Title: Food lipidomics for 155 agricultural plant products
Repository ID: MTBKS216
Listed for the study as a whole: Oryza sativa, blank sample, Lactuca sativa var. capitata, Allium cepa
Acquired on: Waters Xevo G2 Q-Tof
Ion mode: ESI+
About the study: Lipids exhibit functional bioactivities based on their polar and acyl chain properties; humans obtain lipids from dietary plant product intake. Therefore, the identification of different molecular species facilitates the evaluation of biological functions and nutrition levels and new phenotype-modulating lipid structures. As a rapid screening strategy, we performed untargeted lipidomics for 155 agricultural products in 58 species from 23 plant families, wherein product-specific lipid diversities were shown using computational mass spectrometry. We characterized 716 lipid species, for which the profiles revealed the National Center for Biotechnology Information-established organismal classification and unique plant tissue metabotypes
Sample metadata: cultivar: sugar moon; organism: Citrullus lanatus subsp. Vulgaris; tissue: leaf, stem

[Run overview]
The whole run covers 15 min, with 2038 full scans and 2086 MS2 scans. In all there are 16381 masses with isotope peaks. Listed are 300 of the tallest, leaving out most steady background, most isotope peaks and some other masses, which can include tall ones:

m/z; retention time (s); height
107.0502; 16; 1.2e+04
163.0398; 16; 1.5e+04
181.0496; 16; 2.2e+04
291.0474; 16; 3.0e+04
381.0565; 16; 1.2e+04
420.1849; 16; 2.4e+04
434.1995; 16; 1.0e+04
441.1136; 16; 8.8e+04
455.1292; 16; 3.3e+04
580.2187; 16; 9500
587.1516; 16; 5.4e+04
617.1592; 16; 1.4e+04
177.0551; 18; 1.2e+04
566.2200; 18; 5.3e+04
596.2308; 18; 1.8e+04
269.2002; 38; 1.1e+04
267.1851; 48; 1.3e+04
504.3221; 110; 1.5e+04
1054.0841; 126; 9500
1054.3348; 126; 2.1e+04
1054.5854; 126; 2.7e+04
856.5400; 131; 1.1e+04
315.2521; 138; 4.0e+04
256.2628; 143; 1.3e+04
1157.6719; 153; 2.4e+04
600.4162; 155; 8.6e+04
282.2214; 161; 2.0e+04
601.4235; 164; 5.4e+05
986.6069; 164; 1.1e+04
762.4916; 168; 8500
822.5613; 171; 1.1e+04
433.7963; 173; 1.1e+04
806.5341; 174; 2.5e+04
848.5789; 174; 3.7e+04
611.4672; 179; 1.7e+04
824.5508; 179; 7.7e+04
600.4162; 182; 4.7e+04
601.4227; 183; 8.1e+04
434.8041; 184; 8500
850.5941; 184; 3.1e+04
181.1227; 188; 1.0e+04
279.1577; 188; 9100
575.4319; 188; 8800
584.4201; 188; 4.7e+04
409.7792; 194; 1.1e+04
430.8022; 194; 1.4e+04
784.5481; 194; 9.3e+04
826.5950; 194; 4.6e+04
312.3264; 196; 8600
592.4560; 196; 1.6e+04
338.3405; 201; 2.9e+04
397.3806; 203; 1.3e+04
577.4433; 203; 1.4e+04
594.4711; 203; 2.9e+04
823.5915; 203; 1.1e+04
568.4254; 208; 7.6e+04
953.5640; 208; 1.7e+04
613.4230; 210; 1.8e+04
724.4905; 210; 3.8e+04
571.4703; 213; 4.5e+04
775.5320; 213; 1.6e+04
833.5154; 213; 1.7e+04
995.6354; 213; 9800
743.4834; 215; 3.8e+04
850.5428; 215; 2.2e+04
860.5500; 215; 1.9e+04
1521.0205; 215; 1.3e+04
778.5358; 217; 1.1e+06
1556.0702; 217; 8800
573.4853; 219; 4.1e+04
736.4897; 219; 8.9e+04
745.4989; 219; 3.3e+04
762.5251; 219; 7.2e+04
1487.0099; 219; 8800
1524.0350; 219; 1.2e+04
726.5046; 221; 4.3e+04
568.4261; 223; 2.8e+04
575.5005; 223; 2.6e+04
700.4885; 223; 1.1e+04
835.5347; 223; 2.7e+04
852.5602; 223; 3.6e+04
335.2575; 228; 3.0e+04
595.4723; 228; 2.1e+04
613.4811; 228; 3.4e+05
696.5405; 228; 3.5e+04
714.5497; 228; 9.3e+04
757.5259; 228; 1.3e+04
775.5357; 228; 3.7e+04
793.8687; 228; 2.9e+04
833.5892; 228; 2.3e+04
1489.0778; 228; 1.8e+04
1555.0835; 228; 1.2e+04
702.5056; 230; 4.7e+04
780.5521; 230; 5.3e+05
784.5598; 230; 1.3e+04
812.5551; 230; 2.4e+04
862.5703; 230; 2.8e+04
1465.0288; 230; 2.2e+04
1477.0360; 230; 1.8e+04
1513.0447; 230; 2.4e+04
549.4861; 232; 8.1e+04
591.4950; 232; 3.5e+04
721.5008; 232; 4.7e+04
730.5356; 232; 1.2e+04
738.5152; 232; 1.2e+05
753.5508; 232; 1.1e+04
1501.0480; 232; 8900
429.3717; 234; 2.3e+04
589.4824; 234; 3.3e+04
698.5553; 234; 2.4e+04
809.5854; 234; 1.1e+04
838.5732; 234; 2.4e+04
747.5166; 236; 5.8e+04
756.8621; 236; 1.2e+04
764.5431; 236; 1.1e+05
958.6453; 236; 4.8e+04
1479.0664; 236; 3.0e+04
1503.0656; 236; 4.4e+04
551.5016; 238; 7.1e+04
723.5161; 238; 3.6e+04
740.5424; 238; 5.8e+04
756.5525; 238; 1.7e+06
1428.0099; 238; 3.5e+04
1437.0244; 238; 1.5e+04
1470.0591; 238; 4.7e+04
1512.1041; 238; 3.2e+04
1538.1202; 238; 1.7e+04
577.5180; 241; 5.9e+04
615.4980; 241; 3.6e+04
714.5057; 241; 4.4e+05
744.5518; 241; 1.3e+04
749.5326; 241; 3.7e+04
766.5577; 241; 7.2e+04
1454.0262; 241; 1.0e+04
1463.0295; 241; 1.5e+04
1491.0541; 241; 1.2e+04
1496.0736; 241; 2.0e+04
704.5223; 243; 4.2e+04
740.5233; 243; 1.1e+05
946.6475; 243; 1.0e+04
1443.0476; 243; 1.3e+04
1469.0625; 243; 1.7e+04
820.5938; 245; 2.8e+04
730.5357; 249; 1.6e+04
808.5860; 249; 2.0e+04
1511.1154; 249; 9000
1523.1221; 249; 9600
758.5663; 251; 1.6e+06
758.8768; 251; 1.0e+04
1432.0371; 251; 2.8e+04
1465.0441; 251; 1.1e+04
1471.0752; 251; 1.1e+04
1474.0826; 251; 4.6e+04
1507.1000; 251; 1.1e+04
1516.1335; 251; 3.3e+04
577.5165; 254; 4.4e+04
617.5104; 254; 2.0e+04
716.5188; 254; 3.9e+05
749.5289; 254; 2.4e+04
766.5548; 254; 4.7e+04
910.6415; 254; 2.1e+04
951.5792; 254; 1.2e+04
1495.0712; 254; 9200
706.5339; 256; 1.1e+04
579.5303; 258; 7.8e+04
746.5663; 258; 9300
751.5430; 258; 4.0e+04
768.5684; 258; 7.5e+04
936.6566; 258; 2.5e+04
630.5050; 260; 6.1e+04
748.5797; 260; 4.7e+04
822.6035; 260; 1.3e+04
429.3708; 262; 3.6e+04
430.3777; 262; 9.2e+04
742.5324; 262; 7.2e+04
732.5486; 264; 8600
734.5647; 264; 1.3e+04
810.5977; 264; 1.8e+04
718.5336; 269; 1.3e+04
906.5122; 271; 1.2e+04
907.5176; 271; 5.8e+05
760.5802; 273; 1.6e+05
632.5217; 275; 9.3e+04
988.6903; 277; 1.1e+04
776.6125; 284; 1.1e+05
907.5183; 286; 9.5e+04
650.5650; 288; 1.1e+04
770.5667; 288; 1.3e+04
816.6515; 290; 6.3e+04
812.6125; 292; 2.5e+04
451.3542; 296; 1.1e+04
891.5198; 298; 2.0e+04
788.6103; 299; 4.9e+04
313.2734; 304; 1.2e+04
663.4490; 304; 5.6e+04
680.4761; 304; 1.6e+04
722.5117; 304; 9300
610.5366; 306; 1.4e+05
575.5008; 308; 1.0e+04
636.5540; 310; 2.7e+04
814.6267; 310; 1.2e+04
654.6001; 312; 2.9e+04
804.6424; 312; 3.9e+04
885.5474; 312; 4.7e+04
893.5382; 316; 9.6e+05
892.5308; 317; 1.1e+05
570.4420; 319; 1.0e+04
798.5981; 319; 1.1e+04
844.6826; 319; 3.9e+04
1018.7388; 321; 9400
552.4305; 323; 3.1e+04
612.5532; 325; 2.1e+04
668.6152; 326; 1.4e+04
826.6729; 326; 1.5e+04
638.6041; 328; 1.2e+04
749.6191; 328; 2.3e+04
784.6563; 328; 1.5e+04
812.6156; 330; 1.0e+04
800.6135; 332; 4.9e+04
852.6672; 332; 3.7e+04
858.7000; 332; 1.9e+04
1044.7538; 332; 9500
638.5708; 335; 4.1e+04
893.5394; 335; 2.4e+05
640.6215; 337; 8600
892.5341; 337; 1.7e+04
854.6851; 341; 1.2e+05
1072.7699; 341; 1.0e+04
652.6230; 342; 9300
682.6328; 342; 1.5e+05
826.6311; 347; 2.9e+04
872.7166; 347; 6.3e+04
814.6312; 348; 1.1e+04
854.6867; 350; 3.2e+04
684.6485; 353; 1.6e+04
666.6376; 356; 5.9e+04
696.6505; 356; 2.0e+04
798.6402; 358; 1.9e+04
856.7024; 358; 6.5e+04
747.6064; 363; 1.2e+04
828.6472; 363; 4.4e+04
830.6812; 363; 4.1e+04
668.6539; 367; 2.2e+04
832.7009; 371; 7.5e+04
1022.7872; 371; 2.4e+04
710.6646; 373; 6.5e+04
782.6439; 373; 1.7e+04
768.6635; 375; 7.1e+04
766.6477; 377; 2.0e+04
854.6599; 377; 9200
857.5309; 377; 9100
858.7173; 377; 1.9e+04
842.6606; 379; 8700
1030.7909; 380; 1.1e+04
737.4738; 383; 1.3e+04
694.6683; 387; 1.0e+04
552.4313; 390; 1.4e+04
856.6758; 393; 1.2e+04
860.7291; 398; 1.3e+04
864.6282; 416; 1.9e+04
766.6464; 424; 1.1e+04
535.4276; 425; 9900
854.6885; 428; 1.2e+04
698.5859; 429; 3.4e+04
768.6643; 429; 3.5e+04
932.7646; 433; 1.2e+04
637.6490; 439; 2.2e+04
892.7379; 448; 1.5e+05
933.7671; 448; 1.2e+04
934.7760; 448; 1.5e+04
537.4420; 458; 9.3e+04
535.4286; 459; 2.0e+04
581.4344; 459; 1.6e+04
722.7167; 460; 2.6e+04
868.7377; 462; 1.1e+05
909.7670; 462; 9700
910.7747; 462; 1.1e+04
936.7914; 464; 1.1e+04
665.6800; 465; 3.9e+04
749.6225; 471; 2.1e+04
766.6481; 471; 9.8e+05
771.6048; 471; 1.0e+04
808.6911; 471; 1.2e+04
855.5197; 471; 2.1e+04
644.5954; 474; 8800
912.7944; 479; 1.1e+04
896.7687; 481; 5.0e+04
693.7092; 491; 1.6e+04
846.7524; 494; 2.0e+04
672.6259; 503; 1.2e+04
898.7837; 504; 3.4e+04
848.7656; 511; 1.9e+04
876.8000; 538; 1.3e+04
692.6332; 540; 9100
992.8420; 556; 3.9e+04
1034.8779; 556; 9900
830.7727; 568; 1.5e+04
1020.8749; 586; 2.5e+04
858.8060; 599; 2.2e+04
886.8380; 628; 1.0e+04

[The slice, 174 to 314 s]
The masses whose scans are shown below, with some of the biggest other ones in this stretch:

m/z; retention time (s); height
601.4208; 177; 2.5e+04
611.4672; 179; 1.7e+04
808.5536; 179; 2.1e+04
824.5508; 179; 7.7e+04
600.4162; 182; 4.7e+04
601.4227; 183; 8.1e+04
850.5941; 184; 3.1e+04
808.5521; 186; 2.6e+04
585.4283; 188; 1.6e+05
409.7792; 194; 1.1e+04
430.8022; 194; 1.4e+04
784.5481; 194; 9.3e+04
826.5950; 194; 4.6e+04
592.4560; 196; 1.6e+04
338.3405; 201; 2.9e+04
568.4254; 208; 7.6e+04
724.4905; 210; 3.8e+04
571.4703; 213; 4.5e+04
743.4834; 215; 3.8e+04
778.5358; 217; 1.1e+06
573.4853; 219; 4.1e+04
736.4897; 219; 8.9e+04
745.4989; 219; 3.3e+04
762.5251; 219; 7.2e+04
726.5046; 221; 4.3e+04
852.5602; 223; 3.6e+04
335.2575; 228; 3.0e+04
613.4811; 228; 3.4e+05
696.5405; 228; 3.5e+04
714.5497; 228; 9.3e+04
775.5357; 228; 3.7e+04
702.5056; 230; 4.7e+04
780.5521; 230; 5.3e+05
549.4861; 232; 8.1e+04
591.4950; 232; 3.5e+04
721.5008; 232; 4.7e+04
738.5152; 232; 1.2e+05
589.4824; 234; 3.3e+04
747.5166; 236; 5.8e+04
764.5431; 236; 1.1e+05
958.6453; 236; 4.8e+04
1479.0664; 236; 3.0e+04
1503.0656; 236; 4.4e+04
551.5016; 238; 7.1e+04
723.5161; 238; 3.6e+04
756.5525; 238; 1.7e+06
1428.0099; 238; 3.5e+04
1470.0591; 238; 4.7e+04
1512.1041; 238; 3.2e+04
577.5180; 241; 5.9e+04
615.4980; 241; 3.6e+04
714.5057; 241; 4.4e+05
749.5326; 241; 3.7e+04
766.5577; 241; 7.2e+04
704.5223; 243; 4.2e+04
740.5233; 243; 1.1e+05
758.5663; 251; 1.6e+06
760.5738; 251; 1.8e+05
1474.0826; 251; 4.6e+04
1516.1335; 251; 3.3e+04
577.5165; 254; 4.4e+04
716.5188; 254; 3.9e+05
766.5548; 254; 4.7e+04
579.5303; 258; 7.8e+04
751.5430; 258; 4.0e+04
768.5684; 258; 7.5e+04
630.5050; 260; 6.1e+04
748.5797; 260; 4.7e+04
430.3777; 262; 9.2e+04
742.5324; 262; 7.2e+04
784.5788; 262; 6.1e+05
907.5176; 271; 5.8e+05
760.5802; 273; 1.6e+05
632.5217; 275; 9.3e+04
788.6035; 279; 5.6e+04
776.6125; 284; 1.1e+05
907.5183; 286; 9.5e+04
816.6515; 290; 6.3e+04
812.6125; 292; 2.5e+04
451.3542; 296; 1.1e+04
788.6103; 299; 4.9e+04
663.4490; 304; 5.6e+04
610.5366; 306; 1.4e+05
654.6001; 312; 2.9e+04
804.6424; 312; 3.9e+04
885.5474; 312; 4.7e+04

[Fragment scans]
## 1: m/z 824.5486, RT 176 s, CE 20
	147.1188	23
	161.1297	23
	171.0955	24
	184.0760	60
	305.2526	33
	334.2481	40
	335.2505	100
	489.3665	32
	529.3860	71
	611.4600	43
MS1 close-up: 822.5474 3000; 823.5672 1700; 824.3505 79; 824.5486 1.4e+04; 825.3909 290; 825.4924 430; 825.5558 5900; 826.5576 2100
No confident formula. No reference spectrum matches.

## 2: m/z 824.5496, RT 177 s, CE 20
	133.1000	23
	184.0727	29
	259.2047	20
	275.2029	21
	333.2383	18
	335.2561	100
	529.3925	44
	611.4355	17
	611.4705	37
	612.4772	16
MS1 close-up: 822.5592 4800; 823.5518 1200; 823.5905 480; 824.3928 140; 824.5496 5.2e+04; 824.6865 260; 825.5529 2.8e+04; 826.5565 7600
No confident formula. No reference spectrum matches.

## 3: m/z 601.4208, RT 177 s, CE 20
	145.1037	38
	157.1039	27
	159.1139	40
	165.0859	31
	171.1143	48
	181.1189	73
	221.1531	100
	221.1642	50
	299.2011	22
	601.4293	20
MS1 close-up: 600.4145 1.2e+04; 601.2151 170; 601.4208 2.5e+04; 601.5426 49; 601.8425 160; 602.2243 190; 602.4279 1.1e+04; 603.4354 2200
Ion formula C40H57O4+; adduct and structure open. This scan alone may not settle the call. Some main peaks are unassigned, so the spectrum may be mixed.

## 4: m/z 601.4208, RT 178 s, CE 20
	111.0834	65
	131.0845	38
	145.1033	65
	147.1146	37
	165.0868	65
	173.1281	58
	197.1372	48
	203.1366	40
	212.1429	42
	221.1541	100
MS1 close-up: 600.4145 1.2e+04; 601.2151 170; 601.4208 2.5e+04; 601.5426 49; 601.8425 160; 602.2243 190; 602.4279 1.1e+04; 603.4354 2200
Ion formula C40H57O4+; adduct and structure open. This scan alone may not settle the call. Some main peaks are unassigned, so the spectrum may be mixed.

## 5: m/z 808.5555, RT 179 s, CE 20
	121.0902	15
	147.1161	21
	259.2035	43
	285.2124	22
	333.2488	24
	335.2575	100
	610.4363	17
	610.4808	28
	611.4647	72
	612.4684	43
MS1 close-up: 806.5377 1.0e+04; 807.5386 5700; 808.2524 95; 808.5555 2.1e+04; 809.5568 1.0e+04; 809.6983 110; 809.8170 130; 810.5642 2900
Probably PE 40:6;O, C45H78NO9P, as [M+H]+. This scan alone may not settle the call.
Assigned peaks:
147.1161 C11H15+
259.2035 C18H27O+
335.2575 C21H35O3+

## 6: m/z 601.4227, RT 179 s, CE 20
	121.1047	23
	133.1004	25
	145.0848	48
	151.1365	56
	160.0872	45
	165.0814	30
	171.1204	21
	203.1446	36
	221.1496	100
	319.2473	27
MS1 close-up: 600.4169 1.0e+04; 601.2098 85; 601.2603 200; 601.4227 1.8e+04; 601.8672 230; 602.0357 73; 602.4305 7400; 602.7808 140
Ion formula C40H57O4+; adduct and structure open. This scan alone may not settle the call. Some main peaks are unassigned, so the spectrum may be mixed.

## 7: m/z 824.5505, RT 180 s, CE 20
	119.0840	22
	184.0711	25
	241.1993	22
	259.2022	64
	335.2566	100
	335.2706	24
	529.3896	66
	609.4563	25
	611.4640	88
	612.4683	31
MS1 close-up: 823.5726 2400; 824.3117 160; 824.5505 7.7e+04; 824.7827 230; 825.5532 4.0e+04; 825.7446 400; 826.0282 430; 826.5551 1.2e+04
No confident formula. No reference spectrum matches.

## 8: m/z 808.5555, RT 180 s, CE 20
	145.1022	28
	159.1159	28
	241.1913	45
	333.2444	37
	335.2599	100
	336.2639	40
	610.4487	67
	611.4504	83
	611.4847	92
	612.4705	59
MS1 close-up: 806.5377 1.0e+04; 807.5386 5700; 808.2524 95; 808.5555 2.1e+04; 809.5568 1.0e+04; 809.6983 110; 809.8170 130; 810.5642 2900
Probably PE 40:6;O, C45H78NO9P, as [M+H]+. This scan alone may not settle the call.
Assigned peaks:
145.1022 C11H13+
159.1159 C12H15+
333.2444 C21H33O3+
335.2599 C21H35O3+

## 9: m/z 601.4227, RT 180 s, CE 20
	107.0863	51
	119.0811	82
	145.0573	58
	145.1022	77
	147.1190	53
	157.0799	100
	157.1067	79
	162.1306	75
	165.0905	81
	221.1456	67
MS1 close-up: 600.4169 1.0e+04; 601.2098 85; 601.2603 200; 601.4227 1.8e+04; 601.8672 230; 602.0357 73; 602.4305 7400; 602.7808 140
Ion formula C40H57O4+; adduct and structure open. This scan alone may not settle the call. Some main peaks are unassigned, so the spectrum may be mixed.

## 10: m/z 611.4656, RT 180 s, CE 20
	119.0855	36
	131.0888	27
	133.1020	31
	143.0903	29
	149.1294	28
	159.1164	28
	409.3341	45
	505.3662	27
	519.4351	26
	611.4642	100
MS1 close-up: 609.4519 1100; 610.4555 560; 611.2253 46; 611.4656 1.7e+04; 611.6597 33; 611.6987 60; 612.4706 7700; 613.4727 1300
Elutes with scan 5, whose fragments include this mass, so it may be a piece broken off in the ion source. Going by this scan only: Ion formula probably C39H63O5+. This spectrum alone may not be enough to confirm it.

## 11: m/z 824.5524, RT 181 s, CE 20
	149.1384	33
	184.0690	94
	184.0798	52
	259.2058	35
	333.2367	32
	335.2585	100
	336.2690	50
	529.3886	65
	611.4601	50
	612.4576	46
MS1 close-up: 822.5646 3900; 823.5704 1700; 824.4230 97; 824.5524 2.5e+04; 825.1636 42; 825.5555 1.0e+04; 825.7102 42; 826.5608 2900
Low-mass fragments fit 149.1384 C5H17N4O+. No confident formula. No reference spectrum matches.

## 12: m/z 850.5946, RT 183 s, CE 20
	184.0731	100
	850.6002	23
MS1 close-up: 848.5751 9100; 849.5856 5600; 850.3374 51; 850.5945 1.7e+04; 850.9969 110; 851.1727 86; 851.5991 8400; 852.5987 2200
C48H85NO9P+; most likely C48H84NO9P as [M+H]+. No structure assigned.
Assigned peaks:
184.0731 C5H15NO4P+
850.6002 C48H85NO9P+ (precursor)

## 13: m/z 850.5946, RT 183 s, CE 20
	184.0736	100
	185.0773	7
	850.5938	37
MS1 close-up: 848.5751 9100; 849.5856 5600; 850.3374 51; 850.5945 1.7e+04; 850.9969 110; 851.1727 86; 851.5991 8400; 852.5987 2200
C48H85NO9P+; most likely C48H84NO9P as [M+H]+. No structure assigned.
Assigned peaks:
184.0736 C5H15NO4P+
850.5938 C48H85NO9P+ (precursor)

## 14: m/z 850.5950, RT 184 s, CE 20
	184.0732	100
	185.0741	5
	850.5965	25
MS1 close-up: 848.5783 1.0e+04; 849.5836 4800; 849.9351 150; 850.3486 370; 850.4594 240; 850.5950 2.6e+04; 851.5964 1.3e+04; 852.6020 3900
C48H85NO9P+; most likely C48H84NO9P as [M+H]+. No structure assigned.
Assigned peaks:
184.0732 C5H15NO4P+
850.5965 C48H85NO9P+ (precursor)

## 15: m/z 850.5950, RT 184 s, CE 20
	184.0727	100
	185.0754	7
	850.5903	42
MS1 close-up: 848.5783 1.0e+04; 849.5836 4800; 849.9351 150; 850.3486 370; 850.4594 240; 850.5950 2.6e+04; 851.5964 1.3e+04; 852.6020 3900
Probably PC 40:6;O, C48H84NO9P, as [M+H]+.
Assigned peaks:
184.0727 C5H15NO4P+
850.5903 C48H85NO9P+ (precursor)

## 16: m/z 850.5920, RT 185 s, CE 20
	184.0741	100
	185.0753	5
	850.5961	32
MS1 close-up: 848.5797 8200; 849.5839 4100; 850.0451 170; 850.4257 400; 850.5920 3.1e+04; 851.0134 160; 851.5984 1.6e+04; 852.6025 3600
Probably PC 40:6;O, C48H84NO9P, as [M+H]+.

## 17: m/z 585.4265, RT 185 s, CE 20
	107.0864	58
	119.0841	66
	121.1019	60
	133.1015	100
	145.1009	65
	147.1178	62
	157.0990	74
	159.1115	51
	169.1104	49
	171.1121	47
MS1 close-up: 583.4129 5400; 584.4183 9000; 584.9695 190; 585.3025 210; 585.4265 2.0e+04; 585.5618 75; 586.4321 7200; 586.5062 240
Low-mass fragments fit 133.1015 C10H13+, 107.0864 C8H11+. No confident formula. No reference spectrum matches.

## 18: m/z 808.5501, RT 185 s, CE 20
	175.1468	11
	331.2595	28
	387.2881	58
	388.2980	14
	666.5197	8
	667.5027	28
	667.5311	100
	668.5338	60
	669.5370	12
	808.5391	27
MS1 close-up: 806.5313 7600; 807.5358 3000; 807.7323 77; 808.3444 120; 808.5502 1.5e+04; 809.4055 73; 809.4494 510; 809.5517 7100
Probably PE 40:6;O, C45H78NO9P, as [M+H]+.
Assigned peaks:
175.1468 C13H19+
331.2595 C22H35O2+
387.2881 C25H39O3+
666.5197 C39H73NO5P+
667.5027 C39H72O6P+
667.5311 C43H71O5+
668.5338 C39H75NO5P+

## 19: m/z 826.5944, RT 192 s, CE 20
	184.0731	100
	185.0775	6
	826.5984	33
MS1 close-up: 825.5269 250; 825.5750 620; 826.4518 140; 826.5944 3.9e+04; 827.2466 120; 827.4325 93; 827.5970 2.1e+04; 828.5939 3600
Ion formula probably C46H85NO9P+.
Assigned peaks:
184.0731 C5H15NO4P+
826.5984 C46H85NO9P+ (precursor)

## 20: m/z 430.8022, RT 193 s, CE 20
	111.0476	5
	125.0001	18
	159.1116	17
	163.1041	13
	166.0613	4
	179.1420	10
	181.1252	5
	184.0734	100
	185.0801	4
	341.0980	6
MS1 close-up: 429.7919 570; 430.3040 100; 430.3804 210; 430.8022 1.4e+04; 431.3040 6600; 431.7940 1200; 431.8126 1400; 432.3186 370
Reads as multiply charged ion. Another ion of the same compound would help confirm this.

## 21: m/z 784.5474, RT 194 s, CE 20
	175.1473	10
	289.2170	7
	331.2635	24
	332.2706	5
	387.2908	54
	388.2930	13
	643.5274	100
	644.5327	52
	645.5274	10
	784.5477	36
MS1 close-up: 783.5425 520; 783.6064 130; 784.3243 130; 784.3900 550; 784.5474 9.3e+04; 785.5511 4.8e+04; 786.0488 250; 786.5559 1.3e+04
C43H79NO9P+; most likely C43H78NO9P as [M+H]+. No structure assigned.
Assigned peaks:
175.1473 C13H19+
289.2170 C19H29O2+
331.2635 C22H35O2+
387.2908 C25H39O3+
643.5274 C41H71O5+
644.5327 C37H75NO5P+
784.5477 C43H79NO9P+ (precursor)

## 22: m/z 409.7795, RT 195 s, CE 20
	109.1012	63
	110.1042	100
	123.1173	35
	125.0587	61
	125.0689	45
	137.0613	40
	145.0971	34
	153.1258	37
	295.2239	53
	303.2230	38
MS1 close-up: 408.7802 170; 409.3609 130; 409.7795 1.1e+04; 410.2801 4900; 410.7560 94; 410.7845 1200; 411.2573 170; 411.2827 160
Reads as multiply charged ion. Another ion of the same compound would help confirm this.

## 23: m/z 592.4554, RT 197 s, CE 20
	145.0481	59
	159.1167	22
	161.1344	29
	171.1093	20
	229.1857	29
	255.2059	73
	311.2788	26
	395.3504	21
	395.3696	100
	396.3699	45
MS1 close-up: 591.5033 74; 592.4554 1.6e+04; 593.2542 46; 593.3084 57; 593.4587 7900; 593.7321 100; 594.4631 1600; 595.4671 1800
Ion formula C35H62NO6+; adduct and structure open. This scan alone may not settle the call.

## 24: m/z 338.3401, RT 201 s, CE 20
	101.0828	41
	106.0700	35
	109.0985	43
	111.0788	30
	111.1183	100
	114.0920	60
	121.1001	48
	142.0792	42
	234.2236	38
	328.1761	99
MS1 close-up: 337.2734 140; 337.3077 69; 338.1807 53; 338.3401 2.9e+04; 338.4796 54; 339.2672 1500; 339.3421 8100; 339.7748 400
Ion formula C22H44NO+; adduct and structure open. This scan alone may not settle the call. Some main peaks are unassigned, so the spectrum may be mixed.

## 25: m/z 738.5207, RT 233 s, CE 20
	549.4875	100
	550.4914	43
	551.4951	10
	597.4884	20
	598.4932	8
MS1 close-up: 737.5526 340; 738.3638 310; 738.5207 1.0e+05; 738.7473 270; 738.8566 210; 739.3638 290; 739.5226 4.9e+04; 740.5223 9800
Candidate ion formulas, none certain: C38H77NO10P+ 0.14. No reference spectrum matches.

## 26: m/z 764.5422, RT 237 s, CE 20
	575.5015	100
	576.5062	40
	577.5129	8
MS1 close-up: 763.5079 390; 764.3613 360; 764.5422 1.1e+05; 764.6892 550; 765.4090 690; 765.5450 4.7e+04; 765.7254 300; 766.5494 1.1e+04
Ion formula probably C40H79NO10P+.

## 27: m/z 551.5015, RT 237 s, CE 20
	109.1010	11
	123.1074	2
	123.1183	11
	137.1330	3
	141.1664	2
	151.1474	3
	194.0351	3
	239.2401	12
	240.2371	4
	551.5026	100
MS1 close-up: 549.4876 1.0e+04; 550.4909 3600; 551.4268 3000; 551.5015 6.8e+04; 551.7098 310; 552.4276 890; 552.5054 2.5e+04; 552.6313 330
Ion formula C35H67O4+; adduct and structure open. Likely class: Glycerolipids. This scan alone may not settle the call.
Assigned peaks:
109.1010 C8H13+
123.1183 C9H15+
137.1330 C10H17+
151.1474 C11H19+
551.5026 C35H67O4+ (precursor)

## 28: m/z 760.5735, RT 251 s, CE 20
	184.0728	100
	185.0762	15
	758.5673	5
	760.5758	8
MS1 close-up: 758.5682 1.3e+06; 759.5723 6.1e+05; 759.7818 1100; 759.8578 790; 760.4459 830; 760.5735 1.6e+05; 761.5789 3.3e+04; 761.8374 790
Probably PC 34:2, C42H80NO8P, as [M+H]+. The selected precursor is its M+2 isotope peak.

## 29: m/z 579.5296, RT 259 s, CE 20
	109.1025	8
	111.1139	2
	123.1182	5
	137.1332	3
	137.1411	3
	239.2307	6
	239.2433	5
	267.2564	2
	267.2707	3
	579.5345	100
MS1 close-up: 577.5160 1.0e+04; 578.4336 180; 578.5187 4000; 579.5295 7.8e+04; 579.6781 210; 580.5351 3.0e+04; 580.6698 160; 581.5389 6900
Low-mass fragments fit 137.1332 C10H17+, 123.1182 C9H15+, 109.1025 C8H13+. No confident formula. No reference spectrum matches.

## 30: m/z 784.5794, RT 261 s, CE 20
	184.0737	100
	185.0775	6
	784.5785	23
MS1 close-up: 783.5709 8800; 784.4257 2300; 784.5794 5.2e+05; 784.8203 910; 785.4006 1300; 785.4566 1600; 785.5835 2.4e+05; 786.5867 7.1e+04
C44H83NO8P+; most likely C44H82NO8P as [M+H]+. No structure assigned.

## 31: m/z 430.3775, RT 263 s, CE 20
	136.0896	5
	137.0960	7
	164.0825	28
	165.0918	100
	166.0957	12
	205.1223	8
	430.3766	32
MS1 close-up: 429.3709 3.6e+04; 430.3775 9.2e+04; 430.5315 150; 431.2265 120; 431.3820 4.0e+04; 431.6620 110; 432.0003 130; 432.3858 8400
C29H49O2+; most likely C29H48O2 as [M+H]+. No structure assigned. The selected precursor is its M+1 isotope peak.

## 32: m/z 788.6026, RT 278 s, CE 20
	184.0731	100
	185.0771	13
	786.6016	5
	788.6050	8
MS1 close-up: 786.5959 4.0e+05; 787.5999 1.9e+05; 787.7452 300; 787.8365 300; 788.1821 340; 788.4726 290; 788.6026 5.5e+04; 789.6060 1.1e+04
Ion formula C44H85NO8P+; adduct and structure open. The selected precursor is its M+2 isotope peak.

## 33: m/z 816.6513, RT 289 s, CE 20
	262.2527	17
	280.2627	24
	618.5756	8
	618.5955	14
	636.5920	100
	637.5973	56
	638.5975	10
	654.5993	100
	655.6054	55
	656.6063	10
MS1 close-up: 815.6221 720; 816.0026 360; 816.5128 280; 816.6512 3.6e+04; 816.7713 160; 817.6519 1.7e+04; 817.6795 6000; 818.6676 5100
Tentatively the lipid HexCer 40:1;O4 (C46H89NO10, [M+H]+).
Assigned peaks:
262.2527 C18H32N+
280.2627 C18H34NO+
618.5955 C44H76N+
636.5920 C40H78NO4+
637.5973 C44H77O2+
654.5993 C40H80NO5+
655.6054 C44H79O3+

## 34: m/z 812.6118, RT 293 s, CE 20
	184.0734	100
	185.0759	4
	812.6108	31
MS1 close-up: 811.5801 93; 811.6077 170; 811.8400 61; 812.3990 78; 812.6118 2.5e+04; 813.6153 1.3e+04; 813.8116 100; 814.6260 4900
C46H87NO8P+; most likely C46H86NO8P as [M+H]+. No structure assigned.
Assigned peaks:
184.0734 C5H15NO4P+
812.6108 C46H87NO8P+ (precursor)

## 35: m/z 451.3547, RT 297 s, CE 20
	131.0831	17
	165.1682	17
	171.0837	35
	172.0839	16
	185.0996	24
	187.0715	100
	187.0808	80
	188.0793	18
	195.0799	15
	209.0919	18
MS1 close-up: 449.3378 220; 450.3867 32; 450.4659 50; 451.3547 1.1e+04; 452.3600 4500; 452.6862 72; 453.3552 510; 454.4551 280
Ion formula probably C29H48NaO2+. Another ion of the same compound would help confirm this. Some main peaks are unassigned, so the spectrum may be mixed.

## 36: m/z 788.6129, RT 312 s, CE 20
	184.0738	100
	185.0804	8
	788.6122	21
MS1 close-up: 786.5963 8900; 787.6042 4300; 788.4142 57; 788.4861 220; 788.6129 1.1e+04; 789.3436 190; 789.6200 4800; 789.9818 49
Fragments are those of a phosphatidylcholine. Mass fits PC 36:1, C44H86NO8P, as [M+H]+.
Assigned peaks:
185.0804 C9H13O4+
788.6122 C44H87NO8P+ (precursor)

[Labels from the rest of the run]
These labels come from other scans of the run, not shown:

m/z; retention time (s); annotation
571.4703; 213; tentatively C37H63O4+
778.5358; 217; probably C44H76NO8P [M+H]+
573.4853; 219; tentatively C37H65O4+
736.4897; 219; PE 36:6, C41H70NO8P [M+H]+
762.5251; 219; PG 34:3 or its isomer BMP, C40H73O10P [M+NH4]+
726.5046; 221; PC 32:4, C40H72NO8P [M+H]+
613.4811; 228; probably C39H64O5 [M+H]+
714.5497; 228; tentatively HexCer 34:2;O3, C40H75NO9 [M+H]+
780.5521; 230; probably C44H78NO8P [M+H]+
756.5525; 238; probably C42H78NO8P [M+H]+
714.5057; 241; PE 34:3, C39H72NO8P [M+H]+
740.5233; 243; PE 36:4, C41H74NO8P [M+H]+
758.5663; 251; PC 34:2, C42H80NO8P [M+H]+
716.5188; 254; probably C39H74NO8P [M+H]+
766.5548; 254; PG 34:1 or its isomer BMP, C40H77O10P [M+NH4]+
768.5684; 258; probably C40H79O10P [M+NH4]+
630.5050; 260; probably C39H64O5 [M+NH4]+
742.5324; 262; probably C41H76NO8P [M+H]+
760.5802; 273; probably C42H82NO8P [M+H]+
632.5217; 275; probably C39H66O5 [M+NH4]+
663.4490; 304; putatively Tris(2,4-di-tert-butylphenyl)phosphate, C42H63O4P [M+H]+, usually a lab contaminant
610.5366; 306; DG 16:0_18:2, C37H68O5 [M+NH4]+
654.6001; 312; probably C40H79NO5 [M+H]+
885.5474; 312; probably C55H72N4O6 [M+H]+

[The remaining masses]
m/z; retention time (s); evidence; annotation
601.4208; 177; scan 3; probably C40H57O4+ (the spectrum may be mixed)
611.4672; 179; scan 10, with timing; C39H63O5+, probably an in-source fragment of the molecule that gives 808.5536 (likely PE 40:6;O)
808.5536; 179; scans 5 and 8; likely PE 40:6;O, C45H78NO9P [M+H]+
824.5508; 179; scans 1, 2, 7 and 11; unknown
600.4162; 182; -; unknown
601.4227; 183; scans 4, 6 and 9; probably C40H57O4+ (the spectrum may be mixed)
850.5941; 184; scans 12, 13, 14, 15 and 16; likely PC 40:6;O, C48H84NO9P [M+H]+
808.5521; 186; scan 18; likely PE 40:6;O, C45H78NO9P [M+H]+
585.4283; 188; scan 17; unknown
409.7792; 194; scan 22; probably a multiply charged ion
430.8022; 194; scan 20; probably a multiply charged ion
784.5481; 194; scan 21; probably C43H78NO9P [M+H]+
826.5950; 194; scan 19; tentatively C46H85NO9P+
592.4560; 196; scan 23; probably C35H62NO6+
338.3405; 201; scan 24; probably C22H44NO+ (the spectrum may be mixed)
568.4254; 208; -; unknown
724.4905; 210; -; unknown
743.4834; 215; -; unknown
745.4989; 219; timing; probably [M+H]+ of the molecule that gives 762.5251 (PG 34:3 or its isomer BMP)
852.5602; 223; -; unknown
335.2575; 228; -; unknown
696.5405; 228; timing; probably [M+H-H2O]+ of the molecule that gives 714.5497 (tentatively HexCer 34:2;O3)
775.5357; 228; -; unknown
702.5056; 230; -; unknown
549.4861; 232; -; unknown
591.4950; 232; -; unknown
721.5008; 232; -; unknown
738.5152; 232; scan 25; unknown
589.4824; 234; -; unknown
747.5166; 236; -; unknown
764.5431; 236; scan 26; tentatively C40H79NO10P+
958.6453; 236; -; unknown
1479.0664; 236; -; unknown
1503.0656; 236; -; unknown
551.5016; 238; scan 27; probably C35H67O4+
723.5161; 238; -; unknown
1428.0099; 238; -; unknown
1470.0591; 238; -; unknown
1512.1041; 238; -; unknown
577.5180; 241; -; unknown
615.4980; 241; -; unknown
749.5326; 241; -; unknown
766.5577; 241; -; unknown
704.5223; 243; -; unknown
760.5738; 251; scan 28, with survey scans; probably an isotope peak of 758.5663
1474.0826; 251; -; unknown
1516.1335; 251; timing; probably [2M+H]+ of the molecule that gives 758.5663 (PC 34:2)
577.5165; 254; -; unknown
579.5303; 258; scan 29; unknown
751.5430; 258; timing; probably [M+H]+ of the molecule that gives 768.5684 (C40H79O10P)
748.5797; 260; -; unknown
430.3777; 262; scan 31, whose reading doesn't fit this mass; unknown
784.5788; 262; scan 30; probably C44H82NO8P [M+H]+
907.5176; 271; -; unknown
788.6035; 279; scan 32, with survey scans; probably an isotope peak of 786.5966
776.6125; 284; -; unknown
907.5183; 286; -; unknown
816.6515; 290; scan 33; tentatively HexCer 40:1;O4, C46H89NO10 [M+H]+
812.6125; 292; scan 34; probably C46H86NO8P [M+H]+
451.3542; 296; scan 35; tentatively C29H48NaO2+ (the spectrum may be mixed)
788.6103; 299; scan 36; PC 36:1, C44H86NO8P [M+H]+
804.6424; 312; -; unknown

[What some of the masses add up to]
- At 179 s, 2 masses probably come from one molecule, likely PE 40:6;O (C45H78NO9P): 808.5536 [M+H]+ and 611.4672 fragment.
- At 219 s, 2 masses probably come from one molecule, PG 34:3 or its isomer BMP (C40H73O10P): 762.5251 [M+NH4]+ and 745.4989 [M+H]+.
- At 228 s, 2 masses probably come from one molecule, tentatively HexCer 34:2;O3 (C40H75NO9): 714.5497 [M+H]+ and 696.5405 [M+H-H2O]+.
- At 251 s, 2 masses probably come from one molecule, PC 34:2 (C42H80NO8P): 758.5663 [M+H]+ and 1516.1335 [2M+H]+.
- At 258 s, 2 masses probably come from one molecule, C40H79O10P: 768.5684 [M+NH4]+ and 751.5430 [M+H]+.